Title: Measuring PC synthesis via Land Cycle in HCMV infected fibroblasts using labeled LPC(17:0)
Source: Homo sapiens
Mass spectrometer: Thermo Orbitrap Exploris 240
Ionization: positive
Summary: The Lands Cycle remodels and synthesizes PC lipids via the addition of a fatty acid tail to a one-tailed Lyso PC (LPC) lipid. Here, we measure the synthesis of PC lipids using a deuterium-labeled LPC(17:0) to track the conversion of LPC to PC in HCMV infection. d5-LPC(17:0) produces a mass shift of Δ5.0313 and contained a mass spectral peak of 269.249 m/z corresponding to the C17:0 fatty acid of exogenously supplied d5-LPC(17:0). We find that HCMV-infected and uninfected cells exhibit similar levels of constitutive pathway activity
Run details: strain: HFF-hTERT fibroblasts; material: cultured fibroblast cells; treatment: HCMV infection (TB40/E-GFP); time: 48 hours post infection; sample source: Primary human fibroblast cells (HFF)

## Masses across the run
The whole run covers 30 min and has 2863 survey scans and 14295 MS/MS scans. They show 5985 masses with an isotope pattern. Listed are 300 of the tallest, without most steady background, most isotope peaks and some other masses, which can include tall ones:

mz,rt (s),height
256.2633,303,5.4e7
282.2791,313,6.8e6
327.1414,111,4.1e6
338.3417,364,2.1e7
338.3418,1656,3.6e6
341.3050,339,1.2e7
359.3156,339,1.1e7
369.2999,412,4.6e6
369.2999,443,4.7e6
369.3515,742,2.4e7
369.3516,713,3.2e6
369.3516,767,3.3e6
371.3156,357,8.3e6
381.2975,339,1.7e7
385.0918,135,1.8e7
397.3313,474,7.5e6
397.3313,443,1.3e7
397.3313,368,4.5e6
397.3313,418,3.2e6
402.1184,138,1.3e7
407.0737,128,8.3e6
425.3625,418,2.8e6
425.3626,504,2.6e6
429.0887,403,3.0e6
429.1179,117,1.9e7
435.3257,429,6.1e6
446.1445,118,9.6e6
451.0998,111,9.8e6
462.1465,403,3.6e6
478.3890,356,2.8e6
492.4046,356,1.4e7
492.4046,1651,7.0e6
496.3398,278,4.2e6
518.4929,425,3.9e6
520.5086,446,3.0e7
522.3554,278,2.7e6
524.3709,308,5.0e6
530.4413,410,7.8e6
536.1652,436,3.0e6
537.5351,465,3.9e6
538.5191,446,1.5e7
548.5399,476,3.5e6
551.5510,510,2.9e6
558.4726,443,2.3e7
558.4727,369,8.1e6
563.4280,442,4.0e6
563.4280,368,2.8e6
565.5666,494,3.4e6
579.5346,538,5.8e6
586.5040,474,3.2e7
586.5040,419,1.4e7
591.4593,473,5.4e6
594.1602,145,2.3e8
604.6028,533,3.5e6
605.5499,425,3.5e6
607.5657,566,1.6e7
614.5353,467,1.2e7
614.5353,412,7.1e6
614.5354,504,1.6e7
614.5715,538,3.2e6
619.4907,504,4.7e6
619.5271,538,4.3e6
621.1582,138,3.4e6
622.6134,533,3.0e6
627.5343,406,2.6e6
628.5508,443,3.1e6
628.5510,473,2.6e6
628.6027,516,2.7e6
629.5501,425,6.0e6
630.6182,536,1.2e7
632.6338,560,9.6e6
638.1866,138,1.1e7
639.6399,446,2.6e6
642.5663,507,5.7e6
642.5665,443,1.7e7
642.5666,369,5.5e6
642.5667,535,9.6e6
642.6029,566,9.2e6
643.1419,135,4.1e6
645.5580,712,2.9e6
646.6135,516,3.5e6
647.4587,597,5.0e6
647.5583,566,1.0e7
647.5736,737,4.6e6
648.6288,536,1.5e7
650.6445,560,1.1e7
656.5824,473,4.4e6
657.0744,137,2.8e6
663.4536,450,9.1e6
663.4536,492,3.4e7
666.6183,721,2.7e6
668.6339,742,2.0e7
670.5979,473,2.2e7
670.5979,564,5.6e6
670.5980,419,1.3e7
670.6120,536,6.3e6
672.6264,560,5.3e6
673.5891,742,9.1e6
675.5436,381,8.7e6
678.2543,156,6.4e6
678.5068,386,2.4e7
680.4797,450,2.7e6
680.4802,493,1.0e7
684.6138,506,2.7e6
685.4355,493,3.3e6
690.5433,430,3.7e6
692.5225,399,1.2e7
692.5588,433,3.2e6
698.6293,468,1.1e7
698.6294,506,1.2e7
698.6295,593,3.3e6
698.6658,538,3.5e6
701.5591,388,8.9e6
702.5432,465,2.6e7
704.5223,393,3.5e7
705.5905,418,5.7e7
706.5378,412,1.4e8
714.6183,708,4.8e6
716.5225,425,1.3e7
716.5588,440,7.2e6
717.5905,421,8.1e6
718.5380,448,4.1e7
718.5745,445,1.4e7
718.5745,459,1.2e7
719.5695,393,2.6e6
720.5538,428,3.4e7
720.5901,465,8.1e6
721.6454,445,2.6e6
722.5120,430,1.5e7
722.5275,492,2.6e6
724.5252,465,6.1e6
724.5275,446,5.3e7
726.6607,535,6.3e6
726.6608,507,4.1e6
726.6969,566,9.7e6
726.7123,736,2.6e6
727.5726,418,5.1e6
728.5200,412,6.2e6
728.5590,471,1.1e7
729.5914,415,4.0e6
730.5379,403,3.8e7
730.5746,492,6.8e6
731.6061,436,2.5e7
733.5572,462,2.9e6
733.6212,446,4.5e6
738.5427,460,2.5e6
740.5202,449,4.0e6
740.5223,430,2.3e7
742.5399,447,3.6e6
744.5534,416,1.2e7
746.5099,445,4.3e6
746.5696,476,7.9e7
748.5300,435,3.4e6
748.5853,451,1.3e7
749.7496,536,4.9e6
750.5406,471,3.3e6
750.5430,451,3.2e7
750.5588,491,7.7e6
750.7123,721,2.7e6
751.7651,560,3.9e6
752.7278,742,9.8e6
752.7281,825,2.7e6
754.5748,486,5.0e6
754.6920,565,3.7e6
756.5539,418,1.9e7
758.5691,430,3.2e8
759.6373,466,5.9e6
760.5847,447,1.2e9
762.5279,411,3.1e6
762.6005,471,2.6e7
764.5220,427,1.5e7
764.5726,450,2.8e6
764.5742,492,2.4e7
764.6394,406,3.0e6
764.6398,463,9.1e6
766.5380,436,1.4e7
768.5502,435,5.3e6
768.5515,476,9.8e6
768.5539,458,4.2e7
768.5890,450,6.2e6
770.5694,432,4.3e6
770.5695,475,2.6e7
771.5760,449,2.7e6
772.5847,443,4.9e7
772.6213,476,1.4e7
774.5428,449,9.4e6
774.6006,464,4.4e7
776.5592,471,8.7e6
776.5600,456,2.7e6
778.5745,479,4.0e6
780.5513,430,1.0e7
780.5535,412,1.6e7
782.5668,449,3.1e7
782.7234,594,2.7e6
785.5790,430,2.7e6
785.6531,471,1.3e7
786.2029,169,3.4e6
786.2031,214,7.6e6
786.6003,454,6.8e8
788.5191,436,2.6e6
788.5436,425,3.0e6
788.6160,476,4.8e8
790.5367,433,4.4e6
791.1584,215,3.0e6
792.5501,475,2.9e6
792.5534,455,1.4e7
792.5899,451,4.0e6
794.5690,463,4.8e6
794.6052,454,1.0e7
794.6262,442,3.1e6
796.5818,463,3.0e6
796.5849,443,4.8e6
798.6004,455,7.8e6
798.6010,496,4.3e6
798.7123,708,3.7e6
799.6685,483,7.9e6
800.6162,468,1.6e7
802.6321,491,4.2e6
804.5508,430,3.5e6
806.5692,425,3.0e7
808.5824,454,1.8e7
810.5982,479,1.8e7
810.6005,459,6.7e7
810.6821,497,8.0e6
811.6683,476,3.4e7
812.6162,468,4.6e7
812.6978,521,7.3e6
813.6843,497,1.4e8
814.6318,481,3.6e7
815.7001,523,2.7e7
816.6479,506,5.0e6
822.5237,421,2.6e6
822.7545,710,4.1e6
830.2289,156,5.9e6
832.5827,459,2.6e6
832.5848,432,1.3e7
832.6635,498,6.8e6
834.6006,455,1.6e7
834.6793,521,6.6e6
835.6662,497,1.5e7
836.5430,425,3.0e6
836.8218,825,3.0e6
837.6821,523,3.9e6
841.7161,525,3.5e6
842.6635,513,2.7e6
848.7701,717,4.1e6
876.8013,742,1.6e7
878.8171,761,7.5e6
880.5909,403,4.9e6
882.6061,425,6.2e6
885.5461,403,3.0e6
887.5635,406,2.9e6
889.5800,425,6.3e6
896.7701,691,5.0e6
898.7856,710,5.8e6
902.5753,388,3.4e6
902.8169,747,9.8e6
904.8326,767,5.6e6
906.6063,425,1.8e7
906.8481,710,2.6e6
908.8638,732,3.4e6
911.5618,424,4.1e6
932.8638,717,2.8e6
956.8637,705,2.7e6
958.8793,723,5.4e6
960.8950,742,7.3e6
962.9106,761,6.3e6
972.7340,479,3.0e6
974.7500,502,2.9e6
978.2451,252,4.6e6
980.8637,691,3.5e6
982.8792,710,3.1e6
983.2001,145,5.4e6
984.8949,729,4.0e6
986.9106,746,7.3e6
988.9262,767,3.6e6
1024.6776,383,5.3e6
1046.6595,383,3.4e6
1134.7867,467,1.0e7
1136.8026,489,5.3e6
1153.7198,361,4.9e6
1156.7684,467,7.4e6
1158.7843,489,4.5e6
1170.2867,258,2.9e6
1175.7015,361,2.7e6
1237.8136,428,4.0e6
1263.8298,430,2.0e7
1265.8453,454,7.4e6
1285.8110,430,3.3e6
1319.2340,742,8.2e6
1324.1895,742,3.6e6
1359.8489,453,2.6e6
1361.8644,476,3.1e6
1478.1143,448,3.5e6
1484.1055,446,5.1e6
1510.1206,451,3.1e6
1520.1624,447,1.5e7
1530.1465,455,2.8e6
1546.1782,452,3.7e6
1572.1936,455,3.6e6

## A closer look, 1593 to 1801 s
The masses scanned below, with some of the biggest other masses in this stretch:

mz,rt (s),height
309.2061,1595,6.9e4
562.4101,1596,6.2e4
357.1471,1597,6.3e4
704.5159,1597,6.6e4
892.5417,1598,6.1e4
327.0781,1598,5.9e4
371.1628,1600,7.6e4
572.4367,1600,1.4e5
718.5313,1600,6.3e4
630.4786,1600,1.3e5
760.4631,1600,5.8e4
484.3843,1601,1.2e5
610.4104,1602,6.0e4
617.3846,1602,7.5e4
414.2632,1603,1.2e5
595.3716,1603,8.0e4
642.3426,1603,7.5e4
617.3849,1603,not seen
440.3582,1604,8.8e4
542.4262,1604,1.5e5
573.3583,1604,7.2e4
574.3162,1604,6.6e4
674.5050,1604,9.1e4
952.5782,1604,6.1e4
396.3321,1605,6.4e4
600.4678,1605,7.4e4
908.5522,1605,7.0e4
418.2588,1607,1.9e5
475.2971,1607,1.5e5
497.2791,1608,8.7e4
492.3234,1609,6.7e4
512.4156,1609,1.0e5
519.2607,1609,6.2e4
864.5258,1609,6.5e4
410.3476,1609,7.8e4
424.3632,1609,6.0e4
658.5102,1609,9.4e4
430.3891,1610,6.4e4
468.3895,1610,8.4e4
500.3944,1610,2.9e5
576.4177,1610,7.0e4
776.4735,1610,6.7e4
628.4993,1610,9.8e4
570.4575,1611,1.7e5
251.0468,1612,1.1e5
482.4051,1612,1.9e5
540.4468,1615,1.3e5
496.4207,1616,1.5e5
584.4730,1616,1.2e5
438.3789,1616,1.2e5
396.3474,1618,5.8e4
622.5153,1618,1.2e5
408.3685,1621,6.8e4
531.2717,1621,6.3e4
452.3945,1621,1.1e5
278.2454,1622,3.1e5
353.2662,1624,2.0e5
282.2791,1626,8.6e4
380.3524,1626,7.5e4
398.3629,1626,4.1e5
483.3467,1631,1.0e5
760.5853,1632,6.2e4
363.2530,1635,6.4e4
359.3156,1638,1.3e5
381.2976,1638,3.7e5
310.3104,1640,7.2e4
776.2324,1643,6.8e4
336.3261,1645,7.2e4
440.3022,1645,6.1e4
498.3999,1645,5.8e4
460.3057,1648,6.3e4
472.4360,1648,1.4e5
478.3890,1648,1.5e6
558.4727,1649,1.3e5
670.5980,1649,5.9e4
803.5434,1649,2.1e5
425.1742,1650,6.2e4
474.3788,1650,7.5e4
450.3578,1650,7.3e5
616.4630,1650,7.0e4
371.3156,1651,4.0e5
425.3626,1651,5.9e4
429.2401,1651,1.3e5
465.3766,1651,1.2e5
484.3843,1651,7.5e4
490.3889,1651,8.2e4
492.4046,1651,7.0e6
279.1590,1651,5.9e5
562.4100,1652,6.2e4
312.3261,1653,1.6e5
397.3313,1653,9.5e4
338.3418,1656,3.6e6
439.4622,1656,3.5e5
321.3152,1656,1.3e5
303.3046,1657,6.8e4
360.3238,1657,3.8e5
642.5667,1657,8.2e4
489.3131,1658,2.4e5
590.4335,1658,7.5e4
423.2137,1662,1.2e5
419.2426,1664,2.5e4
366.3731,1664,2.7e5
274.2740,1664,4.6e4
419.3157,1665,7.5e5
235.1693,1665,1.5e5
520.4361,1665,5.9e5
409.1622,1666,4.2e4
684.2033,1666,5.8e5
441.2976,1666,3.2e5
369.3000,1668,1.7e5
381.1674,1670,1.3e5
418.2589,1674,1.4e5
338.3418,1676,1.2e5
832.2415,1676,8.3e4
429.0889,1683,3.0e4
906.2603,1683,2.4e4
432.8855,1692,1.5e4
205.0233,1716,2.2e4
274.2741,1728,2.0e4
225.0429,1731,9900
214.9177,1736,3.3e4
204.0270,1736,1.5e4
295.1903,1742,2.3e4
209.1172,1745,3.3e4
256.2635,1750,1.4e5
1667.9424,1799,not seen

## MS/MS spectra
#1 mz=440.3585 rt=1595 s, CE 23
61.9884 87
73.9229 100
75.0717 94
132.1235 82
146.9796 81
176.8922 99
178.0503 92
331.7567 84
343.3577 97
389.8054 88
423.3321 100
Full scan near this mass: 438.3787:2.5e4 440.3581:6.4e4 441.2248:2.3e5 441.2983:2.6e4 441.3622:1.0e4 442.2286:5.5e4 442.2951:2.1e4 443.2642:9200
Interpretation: Tentative composition C22H50NO7+. This scan alone may not settle the call. Much of the strong signal is not assigned to this ion.

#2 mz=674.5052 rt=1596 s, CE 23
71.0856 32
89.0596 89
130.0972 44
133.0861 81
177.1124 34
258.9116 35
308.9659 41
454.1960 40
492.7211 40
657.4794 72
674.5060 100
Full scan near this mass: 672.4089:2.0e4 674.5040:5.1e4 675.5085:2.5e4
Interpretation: [M+NH4]+ of C33H68O12; a weak lead is CCCCCCCCCCCOCCOCCOCCOCCOCCOCCOCCOCCOCCOCCOCCO or something close to it. This scan alone may not settle the call.
Peak formulas, by exact mass:
71.0856 C5H11+
89.0596 C4H9O2+
133.0861 C6H13O3+
177.1124 C8H17O4+
657.4794 C33H69O12+ loss of NH3
674.5060 precursor

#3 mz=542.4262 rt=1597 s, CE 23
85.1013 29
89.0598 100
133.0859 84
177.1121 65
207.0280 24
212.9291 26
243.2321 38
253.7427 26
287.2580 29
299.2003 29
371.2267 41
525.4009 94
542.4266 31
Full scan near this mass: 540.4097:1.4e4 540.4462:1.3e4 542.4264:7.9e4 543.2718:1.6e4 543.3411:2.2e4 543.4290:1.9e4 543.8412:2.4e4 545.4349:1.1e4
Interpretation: [M+NH4]+ of C27H56O9; a weak lead is CCCCCCCCCCCOCCOCCOCCOCCOCCOCCOCCOCCO or something close to it. Likely class: Organooxygen compounds.
Peak formulas, by exact mass:
85.1013 C6H13+
89.0598 C4H9O2+
133.0859 C6H13O3+
177.1121 C8H17O4+
243.2321 C15H31O2+
287.2580 C17H35O3+
371.2267 C16H35O9+
525.4009 C27H57O9+ loss of NH3
542.4266 precursor
Candidates for C27H56O9 [M+NH4]+, with the chance of each:
CCCCCCCCCCCOCCOCCOCCOCCOCCOCCOCCOCCO (30%)
none of these (70%)

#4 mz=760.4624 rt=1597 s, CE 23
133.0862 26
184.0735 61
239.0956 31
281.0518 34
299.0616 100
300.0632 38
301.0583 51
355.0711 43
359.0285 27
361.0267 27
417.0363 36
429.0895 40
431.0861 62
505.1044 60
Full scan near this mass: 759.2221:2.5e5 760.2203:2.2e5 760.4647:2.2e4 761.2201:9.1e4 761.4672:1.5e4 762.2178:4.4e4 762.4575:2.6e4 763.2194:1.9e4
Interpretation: No confident match or formula. The spectrum may be mixed.

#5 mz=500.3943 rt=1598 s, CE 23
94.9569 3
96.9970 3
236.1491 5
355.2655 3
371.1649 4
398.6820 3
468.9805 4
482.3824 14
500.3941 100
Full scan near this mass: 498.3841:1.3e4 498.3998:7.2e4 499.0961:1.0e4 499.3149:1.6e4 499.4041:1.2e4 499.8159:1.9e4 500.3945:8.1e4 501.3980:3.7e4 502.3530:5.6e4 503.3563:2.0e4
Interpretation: Composition C28H54NO6+; not identified further. This scan alone may not settle the call.

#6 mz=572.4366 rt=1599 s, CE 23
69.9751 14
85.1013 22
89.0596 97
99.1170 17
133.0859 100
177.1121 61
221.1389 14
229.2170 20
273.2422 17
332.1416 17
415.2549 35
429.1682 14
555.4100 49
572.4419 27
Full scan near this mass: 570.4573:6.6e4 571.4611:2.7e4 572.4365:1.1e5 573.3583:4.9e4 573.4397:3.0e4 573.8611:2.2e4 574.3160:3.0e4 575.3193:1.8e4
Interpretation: [M+NH4]+ of C28H58O10; a weak lead is CCCCCCCCCCOCCOCCOCCOCCOCCOCCOCCOCCOCCO or something close to it. Likely class: Organooxygen compounds.
Peak formulas, by exact mass:
85.1013 C6H13+
89.0596 C4H9O2+
99.1170 C7H15+
133.0859 C6H13O3+
177.1121 C8H17O4+
221.1389 C10H21O5+
229.2170 C14H29O2+
273.2422 C16H33O3+
555.4100 C28H59O10+ loss of NH3
572.4419 precursor

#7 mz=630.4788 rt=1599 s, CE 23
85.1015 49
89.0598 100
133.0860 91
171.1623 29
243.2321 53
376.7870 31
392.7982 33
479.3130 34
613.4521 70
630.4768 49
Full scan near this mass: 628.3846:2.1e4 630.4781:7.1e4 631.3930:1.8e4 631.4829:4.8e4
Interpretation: Tentative composition C31H68NO11+.
Peak formulas, by exact mass:
85.1015 C6H13+
89.0598 C4H9O2+
133.0860 C6H13O3+
243.2321 C15H31O2+
613.4521 C31H65O11+ loss of NH3
630.4768 precursor

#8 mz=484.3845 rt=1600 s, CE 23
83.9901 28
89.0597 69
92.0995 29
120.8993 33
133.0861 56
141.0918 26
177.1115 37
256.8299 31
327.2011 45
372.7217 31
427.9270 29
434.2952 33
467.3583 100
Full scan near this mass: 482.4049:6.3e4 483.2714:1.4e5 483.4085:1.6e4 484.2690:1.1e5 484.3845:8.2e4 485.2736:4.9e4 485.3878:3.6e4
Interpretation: Tentative composition C24H54NO8+. The spectrum may be mixed.
Peak formulas, by exact mass:
89.0597 C4H9O2+
133.0861 C6H13O3+
141.0918 C8H13O2+
177.1115 C8H17O4+
327.2011 C14H31O8+
467.3583 C24H51O8+ loss of NH3
Candidates for C24H50O8 [M+NH4]+, with the chance of each:
CCCCCCCCCCOCCOCCOCCOCCOCCOCCOCCO (39%)
none of these (61%)

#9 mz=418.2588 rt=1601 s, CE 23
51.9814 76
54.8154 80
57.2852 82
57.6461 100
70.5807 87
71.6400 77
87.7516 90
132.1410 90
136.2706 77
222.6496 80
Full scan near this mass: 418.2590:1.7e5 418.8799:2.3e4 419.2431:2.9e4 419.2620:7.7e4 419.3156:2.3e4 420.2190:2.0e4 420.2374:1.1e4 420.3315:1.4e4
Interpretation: Tentative composition C24H36NO5+. This scan alone may not settle the call. Much of the strong signal is not assigned to this ion.

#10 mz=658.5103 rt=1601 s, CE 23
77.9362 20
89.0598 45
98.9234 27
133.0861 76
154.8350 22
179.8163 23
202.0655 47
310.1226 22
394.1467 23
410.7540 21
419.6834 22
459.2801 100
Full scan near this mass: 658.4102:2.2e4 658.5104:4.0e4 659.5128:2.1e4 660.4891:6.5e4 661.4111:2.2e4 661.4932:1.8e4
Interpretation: Tentative composition C33H72NO11+.

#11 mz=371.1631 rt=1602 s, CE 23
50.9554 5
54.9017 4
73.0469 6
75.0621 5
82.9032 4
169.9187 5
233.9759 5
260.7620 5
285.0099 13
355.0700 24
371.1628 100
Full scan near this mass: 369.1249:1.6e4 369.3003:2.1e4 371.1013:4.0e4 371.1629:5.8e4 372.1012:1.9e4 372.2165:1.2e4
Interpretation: Likely siloxane background ion. This scan alone may not settle the call.

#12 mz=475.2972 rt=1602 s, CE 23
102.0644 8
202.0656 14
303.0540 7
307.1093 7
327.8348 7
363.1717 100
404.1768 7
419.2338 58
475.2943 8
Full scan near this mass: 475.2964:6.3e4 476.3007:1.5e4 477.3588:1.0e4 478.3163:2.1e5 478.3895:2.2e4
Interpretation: Tentatively bis(2,4-ditert-butylphenyl) hydrogen phosphate, CC(C)(C)c1ccc(OP(=O)(O)Oc2ccc(C(C)(C)C)cc2C(C)(C)C)c(C(C)(C)C)c1 (C28H43O4P, [M+H]+). Likely class: Organic phosphoric acids and derivatives.
Peak formulas, by exact mass:
307.1093 C16H20O4P+
363.1717 C20H28O4P+
419.2338 C24H36O4P+ loss of C4H8
475.2943 precursor
Candidates for C28H43O4P [M+H]+, with the chance of each:
bis(2,4-ditert-butylphenyl) hydrogen phosphate, CC(C)(C)c1ccc(OP(=O)(O)Oc2ccc(C(C)(C)C)cc2C(C)(C)C)c(C(C)(C)C)c1 (53%)
none of these (47%)

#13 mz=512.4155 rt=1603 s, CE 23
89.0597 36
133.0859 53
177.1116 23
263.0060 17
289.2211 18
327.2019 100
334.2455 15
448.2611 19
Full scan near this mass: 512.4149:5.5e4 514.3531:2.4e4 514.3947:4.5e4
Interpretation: Likely formula C26H54O8 ([M+NH4]+, ion C26H58NO8+).
Peak formulas, by exact mass:
89.0597 C4H9O2+
133.0859 C6H13O3+
177.1116 C8H17O4+
327.2019 C14H31O8+
Candidates for C26H54O8 [M+NH4]+, with the chance of each:
Dodecylheptaglycol, CCCCCCCCCCCCOCCOCCOCCOCCOCCOCCOCCO (28%)
CCCCCCCCCCC(C)OCCOCCOCCOCCOCCOCCOCCO (in silico) (5%)
none of these (67%)

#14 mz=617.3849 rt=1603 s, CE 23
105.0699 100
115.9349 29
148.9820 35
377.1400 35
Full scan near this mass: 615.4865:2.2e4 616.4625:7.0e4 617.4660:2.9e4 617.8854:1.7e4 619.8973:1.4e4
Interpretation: Tentative composition C40H49N4O2+.
Peak formulas, by exact mass:
105.0699 C8H9+
377.1400 C24H17N4O+

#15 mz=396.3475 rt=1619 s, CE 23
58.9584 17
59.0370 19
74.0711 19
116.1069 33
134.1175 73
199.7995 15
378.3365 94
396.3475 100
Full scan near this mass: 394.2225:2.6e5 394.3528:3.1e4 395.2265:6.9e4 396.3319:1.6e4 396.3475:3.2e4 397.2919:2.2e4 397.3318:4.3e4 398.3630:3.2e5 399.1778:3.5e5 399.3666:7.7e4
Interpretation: Composition C24H46NO3+; not identified further. Likely class: Fatty Acyls.
Peak formulas, by exact mass:
116.1069 C6H14NO+
134.1175 C6H16NO2+
378.3365 C24H44NO2+ loss of H2O
396.3475 precursor

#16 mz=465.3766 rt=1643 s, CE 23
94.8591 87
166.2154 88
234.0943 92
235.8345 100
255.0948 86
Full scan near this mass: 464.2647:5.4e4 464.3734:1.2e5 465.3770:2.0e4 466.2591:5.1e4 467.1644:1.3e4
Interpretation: Tentative composition C28H50NO4+. What was isolated is the M+1 isotope of that ion.

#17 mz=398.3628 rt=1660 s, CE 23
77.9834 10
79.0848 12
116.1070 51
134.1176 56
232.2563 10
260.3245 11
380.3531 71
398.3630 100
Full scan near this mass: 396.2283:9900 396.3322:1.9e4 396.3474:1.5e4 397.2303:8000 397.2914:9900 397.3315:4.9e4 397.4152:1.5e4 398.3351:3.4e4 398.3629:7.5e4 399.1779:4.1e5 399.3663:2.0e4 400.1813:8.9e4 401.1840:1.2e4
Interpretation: Likely formula C24H47NO3 ([M+H]+, ion C24H48NO3+). Likely class: Fatty Acyls.
Peak formulas, by exact mass:
116.1070 C6H14NO+
134.1176 C6H16NO2+
380.3531 C24H46NO2+ loss of H2O
398.3630 precursor

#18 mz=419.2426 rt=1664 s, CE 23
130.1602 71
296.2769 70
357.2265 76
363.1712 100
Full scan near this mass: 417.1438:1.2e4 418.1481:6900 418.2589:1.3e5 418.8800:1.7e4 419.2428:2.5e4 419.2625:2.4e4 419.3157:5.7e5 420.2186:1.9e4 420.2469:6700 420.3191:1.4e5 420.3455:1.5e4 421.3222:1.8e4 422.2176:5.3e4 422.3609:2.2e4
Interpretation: Tentative composition C24H35O6+. Another ion of the same compound would help confirm this. Much of the strong signal is not assigned to this ion. The spectrum may be mixed.

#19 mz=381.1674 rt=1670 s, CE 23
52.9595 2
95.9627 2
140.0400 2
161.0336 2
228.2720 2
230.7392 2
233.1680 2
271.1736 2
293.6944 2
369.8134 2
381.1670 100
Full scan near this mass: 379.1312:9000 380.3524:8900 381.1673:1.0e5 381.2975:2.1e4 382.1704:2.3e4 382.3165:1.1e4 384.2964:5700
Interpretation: Tentative composition C21H26NaO5+. Another ion of the same compound would help confirm this.

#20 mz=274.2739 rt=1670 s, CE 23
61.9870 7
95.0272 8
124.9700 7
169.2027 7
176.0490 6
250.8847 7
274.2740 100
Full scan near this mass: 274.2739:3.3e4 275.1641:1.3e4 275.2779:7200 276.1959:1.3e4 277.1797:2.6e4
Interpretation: Tentative composition C16H36NO2+. This scan alone may not settle the call.

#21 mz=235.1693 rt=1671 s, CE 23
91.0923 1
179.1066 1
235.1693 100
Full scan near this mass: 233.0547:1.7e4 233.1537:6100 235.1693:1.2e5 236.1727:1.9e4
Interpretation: Composition C15H23O2+; not identified further. This scan alone may not settle the call.
Peak formulas, by exact mass:
179.1066 C11H15O2+ loss of C4H8
235.1693 precursor

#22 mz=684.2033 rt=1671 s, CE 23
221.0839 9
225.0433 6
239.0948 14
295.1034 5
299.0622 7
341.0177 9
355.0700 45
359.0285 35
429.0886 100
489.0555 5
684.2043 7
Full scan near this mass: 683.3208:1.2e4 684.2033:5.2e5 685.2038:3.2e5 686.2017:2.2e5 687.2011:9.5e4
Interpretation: Likely siloxane background ion.

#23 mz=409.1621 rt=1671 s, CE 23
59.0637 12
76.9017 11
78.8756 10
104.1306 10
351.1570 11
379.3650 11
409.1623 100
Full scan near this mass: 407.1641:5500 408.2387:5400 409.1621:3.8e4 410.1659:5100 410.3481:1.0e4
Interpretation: Tentative composition C22H26NaO6+. Another ion of the same compound would help confirm this.

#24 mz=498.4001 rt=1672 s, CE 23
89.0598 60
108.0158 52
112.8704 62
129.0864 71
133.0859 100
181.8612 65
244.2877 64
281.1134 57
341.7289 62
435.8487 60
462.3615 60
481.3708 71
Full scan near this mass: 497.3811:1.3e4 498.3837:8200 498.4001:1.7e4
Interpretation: Tentative composition C25H56NO8+. This spectrum alone may not be enough to confirm it. Much of the strong signal is not assigned to this ion.

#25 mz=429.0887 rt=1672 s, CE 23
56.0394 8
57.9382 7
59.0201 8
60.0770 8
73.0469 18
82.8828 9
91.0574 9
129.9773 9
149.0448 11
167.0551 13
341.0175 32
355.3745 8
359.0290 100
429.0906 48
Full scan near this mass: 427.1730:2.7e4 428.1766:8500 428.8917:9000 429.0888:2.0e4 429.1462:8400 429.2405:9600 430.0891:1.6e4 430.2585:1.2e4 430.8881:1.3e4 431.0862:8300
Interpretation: Likely siloxane background ion. The spectrum may be mixed.

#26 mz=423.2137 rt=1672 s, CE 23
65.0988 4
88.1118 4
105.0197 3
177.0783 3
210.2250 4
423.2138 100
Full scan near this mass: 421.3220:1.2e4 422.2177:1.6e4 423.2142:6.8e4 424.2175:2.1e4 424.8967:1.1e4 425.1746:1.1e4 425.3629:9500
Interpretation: Tentative composition C24H32NaO5+. Another ion of the same compound would help confirm this.

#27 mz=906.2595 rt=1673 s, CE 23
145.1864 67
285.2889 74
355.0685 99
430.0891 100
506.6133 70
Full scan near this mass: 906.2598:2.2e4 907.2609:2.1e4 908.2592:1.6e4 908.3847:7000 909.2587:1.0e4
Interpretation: Likely siloxane background ion. This scan alone may not settle the call.

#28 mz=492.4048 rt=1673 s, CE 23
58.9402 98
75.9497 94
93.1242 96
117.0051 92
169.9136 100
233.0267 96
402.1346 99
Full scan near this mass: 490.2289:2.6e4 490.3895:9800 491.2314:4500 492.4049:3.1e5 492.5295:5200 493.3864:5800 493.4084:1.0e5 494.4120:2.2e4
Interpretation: Tentative composition C30H54NO4+. This scan alone may not settle the call. Much of the strong signal is not assigned to this ion.

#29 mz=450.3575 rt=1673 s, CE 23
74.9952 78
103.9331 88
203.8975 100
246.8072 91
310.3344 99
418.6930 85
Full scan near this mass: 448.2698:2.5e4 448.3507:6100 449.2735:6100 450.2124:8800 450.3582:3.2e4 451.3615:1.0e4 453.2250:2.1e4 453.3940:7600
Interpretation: Tentative composition C27H48NO4+. This scan alone may not settle the call. Much of the strong signal is not assigned to this ion.

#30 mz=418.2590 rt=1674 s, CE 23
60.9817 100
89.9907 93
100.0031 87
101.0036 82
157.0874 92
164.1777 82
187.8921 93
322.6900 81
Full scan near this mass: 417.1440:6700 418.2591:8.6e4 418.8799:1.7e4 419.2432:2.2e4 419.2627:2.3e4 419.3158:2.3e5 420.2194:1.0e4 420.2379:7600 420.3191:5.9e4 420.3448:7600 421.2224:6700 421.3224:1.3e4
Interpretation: Tentative composition C24H36NO5+. This scan alone may not settle the call. Much of the strong signal is not assigned to this ion.

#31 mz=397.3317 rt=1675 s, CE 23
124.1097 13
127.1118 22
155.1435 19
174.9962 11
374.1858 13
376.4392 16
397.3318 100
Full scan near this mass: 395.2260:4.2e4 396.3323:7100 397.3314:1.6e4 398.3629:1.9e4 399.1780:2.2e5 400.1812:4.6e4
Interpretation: Tentative composition C24H45O4+. This scan alone may not settle the call.

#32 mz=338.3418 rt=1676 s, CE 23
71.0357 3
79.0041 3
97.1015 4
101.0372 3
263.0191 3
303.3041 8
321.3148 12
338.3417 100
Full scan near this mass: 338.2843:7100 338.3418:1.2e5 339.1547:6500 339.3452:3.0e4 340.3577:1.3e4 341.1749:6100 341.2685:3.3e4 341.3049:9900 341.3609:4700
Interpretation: Likely formula C22H43NO ([M+H]+, ion C22H44NO+).
Peak formulas, by exact mass:
97.1015 C7H13+
303.3041 C22H39+ loss of H2O + NH3
321.3148 C22H41O+ loss of NH3
338.3417 precursor

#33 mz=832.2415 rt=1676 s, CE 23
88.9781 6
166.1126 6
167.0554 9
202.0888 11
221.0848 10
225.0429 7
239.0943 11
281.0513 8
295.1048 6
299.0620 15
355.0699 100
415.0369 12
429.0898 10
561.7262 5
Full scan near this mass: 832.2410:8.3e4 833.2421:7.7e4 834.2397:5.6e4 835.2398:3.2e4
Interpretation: Likely siloxane background ion.

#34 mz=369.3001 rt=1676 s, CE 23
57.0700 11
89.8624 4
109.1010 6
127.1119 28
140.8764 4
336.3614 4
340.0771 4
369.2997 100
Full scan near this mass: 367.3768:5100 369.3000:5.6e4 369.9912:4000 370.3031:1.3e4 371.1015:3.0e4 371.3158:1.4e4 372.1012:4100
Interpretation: Tentative composition C22H41O4+.
Peak formulas, by exact mass:
57.0700 C4H9+
109.1010 C8H13+
127.1119 C8H15O+
369.2997 precursor

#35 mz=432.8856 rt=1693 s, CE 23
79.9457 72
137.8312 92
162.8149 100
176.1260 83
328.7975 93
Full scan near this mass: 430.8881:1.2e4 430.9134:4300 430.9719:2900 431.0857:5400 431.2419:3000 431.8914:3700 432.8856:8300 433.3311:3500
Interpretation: Likely inorganic or metal-containing ion.

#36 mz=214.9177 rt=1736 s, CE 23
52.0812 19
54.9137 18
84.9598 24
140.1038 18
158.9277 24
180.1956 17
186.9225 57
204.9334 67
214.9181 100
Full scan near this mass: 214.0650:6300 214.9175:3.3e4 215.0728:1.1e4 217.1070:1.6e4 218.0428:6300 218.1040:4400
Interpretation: Likely inorganic or metal-containing ion.

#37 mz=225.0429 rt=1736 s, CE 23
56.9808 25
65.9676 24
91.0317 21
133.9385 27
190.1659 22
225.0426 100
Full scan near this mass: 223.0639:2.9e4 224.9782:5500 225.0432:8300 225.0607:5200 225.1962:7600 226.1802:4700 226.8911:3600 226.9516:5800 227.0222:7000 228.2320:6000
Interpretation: Likely inorganic or metal-containing ion. The spectrum may be mixed.

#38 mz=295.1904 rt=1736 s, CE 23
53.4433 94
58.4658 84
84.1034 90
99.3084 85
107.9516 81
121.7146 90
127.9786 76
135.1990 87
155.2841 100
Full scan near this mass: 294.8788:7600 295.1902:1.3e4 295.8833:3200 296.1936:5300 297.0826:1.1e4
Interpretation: Tentative composition C17H27O4+. Another ion of the same compound would help confirm this. Much of the strong signal is not assigned to this ion.

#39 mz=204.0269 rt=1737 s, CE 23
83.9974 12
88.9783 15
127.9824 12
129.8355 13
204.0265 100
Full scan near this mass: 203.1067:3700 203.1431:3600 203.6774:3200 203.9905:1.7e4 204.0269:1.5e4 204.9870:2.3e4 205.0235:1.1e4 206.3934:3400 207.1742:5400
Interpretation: Likely inorganic or metal-containing ion. The spectrum may be mixed.

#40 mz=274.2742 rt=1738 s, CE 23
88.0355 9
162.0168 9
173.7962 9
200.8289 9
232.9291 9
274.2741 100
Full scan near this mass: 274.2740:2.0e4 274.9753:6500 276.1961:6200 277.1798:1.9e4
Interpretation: Tentative composition C16H36NO2+.

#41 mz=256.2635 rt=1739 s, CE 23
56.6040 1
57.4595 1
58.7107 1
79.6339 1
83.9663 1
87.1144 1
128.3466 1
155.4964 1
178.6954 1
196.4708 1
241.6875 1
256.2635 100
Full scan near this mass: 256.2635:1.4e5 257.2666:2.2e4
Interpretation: Composition C16H34NO+; not identified further. This scan alone may not settle the call.

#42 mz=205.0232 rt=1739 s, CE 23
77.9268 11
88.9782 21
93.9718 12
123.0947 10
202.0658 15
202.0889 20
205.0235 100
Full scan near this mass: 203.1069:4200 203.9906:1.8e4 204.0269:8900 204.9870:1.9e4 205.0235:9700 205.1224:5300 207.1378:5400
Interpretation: Likely inorganic or metal-containing ion. This scan alone may not settle the call. The spectrum may be mixed.

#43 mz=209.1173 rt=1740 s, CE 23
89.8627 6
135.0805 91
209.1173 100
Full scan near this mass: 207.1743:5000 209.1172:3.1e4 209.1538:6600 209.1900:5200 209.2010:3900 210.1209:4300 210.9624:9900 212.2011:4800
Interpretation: Composition C12H17O3+; not identified further. This scan alone may not settle the call.
Peak formulas, by exact mass:
135.0805 C9H11O+ loss of C3H6O2
209.1173 precursor

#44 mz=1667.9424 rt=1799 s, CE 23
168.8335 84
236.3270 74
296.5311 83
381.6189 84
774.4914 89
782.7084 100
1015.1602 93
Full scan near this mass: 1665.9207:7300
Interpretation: Tentative composition C88H140NaO28+. Much of the strong signal is not assigned to this ion.

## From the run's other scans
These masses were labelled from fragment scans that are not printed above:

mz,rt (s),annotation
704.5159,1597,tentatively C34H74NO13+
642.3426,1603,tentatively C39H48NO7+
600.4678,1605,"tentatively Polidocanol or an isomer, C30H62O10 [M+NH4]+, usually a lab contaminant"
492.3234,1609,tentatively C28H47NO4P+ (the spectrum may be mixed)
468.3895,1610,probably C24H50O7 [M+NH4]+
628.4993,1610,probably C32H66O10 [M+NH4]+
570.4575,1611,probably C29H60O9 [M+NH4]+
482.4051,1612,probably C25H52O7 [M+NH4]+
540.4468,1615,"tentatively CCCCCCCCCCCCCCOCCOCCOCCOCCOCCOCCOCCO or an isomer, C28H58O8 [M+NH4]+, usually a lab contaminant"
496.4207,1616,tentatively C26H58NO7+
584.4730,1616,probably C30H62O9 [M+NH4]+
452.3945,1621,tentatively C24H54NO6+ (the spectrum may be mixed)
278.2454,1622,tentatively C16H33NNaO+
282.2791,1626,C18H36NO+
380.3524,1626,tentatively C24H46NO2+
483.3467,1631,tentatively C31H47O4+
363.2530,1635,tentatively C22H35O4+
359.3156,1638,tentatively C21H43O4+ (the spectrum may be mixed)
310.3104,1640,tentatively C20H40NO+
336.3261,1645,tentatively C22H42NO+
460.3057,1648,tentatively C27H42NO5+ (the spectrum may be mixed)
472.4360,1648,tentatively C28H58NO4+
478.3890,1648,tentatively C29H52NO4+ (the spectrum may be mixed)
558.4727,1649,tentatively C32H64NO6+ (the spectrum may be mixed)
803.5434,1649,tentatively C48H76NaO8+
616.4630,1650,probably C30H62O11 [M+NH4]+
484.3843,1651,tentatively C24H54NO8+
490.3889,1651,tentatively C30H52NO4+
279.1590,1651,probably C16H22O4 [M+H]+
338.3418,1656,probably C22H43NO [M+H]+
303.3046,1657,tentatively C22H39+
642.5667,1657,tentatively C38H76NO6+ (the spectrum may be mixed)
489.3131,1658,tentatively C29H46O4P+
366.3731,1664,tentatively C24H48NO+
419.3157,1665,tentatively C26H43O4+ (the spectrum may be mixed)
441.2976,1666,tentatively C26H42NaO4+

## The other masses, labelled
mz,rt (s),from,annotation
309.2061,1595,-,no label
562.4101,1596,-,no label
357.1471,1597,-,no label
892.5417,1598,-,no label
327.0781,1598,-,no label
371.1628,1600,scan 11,probably a siloxane background ion
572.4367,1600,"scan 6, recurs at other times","tentatively CCCCCCCCCCOCCOCCOCCOCCOCCOCCOCCOCCOCCO or an isomer, C28H58O10 [M+NH4]+, usually a lab contaminant (perhaps background, or a peak's tail)"
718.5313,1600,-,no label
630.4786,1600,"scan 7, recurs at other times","tentatively C31H68NO11+ (perhaps background, or a peak's tail)"
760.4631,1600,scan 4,no label
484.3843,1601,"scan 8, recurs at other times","tentatively C24H54NO8+ (the spectrum may be mixed) (perhaps background, or a peak's tail)"
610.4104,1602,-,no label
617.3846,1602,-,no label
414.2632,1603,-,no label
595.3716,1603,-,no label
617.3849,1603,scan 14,"tentatively C40H49N4O2+ (not in the survey scan, so doubtful)"
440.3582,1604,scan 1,tentatively C22H50NO7+ (the spectrum may be mixed)
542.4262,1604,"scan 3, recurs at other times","tentatively CCCCCCCCCCCOCCOCCOCCOCCOCCOCCOCCOCCO or an isomer, C27H56O9 [M+NH4]+, usually a lab contaminant (perhaps background, or a peak's tail)"
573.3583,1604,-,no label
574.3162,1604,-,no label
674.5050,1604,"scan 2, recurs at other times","tentatively CCCCCCCCCCCOCCOCCOCCOCCOCCOCCOCCOCCOCCOCCOCCO or an isomer, C33H68O12 [M+NH4]+, usually a lab contaminant (perhaps background, or a peak's tail)"
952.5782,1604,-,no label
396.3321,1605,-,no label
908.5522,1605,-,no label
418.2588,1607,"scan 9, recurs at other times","tentatively C24H36NO5+ (the spectrum may be mixed) (perhaps background, or a peak's tail)"
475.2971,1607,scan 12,"tentatively bis(2,4-ditert-butylphenyl) hydrogen phosphate, C28H43O4P [M+H]+, usually a lab contaminant"
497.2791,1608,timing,"probably [M+Na]+ of the molecule that gives 475.2971 (C28H43O4P), usually a lab contaminant"
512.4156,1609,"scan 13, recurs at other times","probably C26H54O8 [M+NH4]+ (perhaps background, or a peak's tail)"
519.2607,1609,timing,"probably [M+2Na-H]+ of the molecule that gives 475.2971 (C28H43O4P), usually a lab contaminant"
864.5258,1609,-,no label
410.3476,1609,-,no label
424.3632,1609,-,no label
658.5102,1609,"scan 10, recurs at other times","tentatively C33H72NO11+ (perhaps background, or a peak's tail)"
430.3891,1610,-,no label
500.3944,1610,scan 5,probably C28H54NO6+
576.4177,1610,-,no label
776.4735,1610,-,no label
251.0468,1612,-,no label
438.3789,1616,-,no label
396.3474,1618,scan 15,C24H46NO3+
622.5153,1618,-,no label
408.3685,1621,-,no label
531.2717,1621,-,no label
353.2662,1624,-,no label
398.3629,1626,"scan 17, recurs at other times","probably C24H47NO3 [M+H]+ (perhaps background, or a peak's tail)"
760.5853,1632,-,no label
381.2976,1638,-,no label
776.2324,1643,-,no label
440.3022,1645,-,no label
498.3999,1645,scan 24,tentatively C25H56NO8+ (the spectrum may be mixed)
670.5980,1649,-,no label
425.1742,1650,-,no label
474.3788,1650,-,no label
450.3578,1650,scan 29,tentatively C27H48NO4+ (the spectrum may be mixed)
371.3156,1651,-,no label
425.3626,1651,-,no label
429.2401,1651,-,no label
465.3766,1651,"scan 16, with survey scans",probably an isotope peak of 464.3733
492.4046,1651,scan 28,tentatively C30H54NO4+ (the spectrum may be mixed)
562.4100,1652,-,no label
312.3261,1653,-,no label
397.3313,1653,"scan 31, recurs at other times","tentatively C24H45O4+ (perhaps background, or a peak's tail)"
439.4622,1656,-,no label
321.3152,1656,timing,probably [M+H-NH3]+ of the molecule that gives 338.3418 (C22H43NO)
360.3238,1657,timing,probably [M+Na]+ of the molecule that gives 338.3418 (C22H43NO)
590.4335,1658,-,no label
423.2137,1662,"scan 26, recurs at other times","tentatively C24H32NaO5+ (perhaps background, or a peak's tail)"
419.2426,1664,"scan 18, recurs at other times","tentatively C24H35O6+ (the spectrum may be mixed) (perhaps background, or a peak's tail)"
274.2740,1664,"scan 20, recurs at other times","tentatively C16H36NO2+ (perhaps background, or a peak's tail)"
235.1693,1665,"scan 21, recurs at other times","probably C15H23O2+ (perhaps background, or a peak's tail)"
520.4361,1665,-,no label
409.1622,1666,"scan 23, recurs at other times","tentatively C22H26NaO6+ (perhaps background, or a peak's tail)"
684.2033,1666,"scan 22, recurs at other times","probably a siloxane background ion (perhaps background, or a peak's tail)"
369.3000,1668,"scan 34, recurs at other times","tentatively C22H41O4+ (perhaps background, or a peak's tail)"
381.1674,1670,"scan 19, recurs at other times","tentatively C21H26NaO5+ (perhaps background, or a peak's tail)"
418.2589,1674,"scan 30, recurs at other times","tentatively C24H36NO5+ (the spectrum may be mixed) (perhaps background, or a peak's tail)"
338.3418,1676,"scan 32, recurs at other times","probably C22H43NO [M+H]+ (perhaps background, or a peak's tail)"
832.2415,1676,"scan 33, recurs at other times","probably a siloxane background ion (perhaps background, or a peak's tail)"
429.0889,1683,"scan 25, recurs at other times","probably a siloxane background ion (perhaps background, or a peak's tail)"
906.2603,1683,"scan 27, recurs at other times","probably a siloxane background ion (perhaps background, or a peak's tail)"
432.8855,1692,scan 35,probably an inorganic or metal-containing ion
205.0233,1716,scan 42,probably an inorganic or metal-containing ion
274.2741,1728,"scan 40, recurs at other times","tentatively C16H36NO2+ (perhaps background, or a peak's tail)"
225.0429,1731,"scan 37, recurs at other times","probably an inorganic or metal-containing ion (perhaps background, or a peak's tail)"
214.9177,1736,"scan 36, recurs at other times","probably an inorganic or metal-containing ion (perhaps background, or a peak's tail)"
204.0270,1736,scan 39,probably an inorganic or metal-containing ion
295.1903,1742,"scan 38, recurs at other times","tentatively C17H27O4+ (the spectrum may be mixed) (perhaps background, or a peak's tail)"
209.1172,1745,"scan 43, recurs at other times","probably C12H17O3+ (perhaps background, or a peak's tail)"
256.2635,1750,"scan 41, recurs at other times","probably C16H34NO+ (perhaps background, or a peak's tail)"
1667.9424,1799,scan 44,"tentatively C88H140NaO28+ (the spectrum may be mixed) (not in the survey scan, so doubtful)"

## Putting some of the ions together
- At 1607 s, 3 masses probably come from one molecule, tentatively bis(2,4-ditert-butylphenyl) hydrogen phosphate (C28H43O4P), usually a lab contaminant: 475.2971 [M+H]+, 497.2791 [M+Na]+ and 519.2607 [M+2Na-H]+.
- At 1656 s, 3 masses probably come from one molecule, C22H43NO: 338.3418 [M+H]+, 360.3238 [M+Na]+ and 321.3152 [M+H-NH3]+.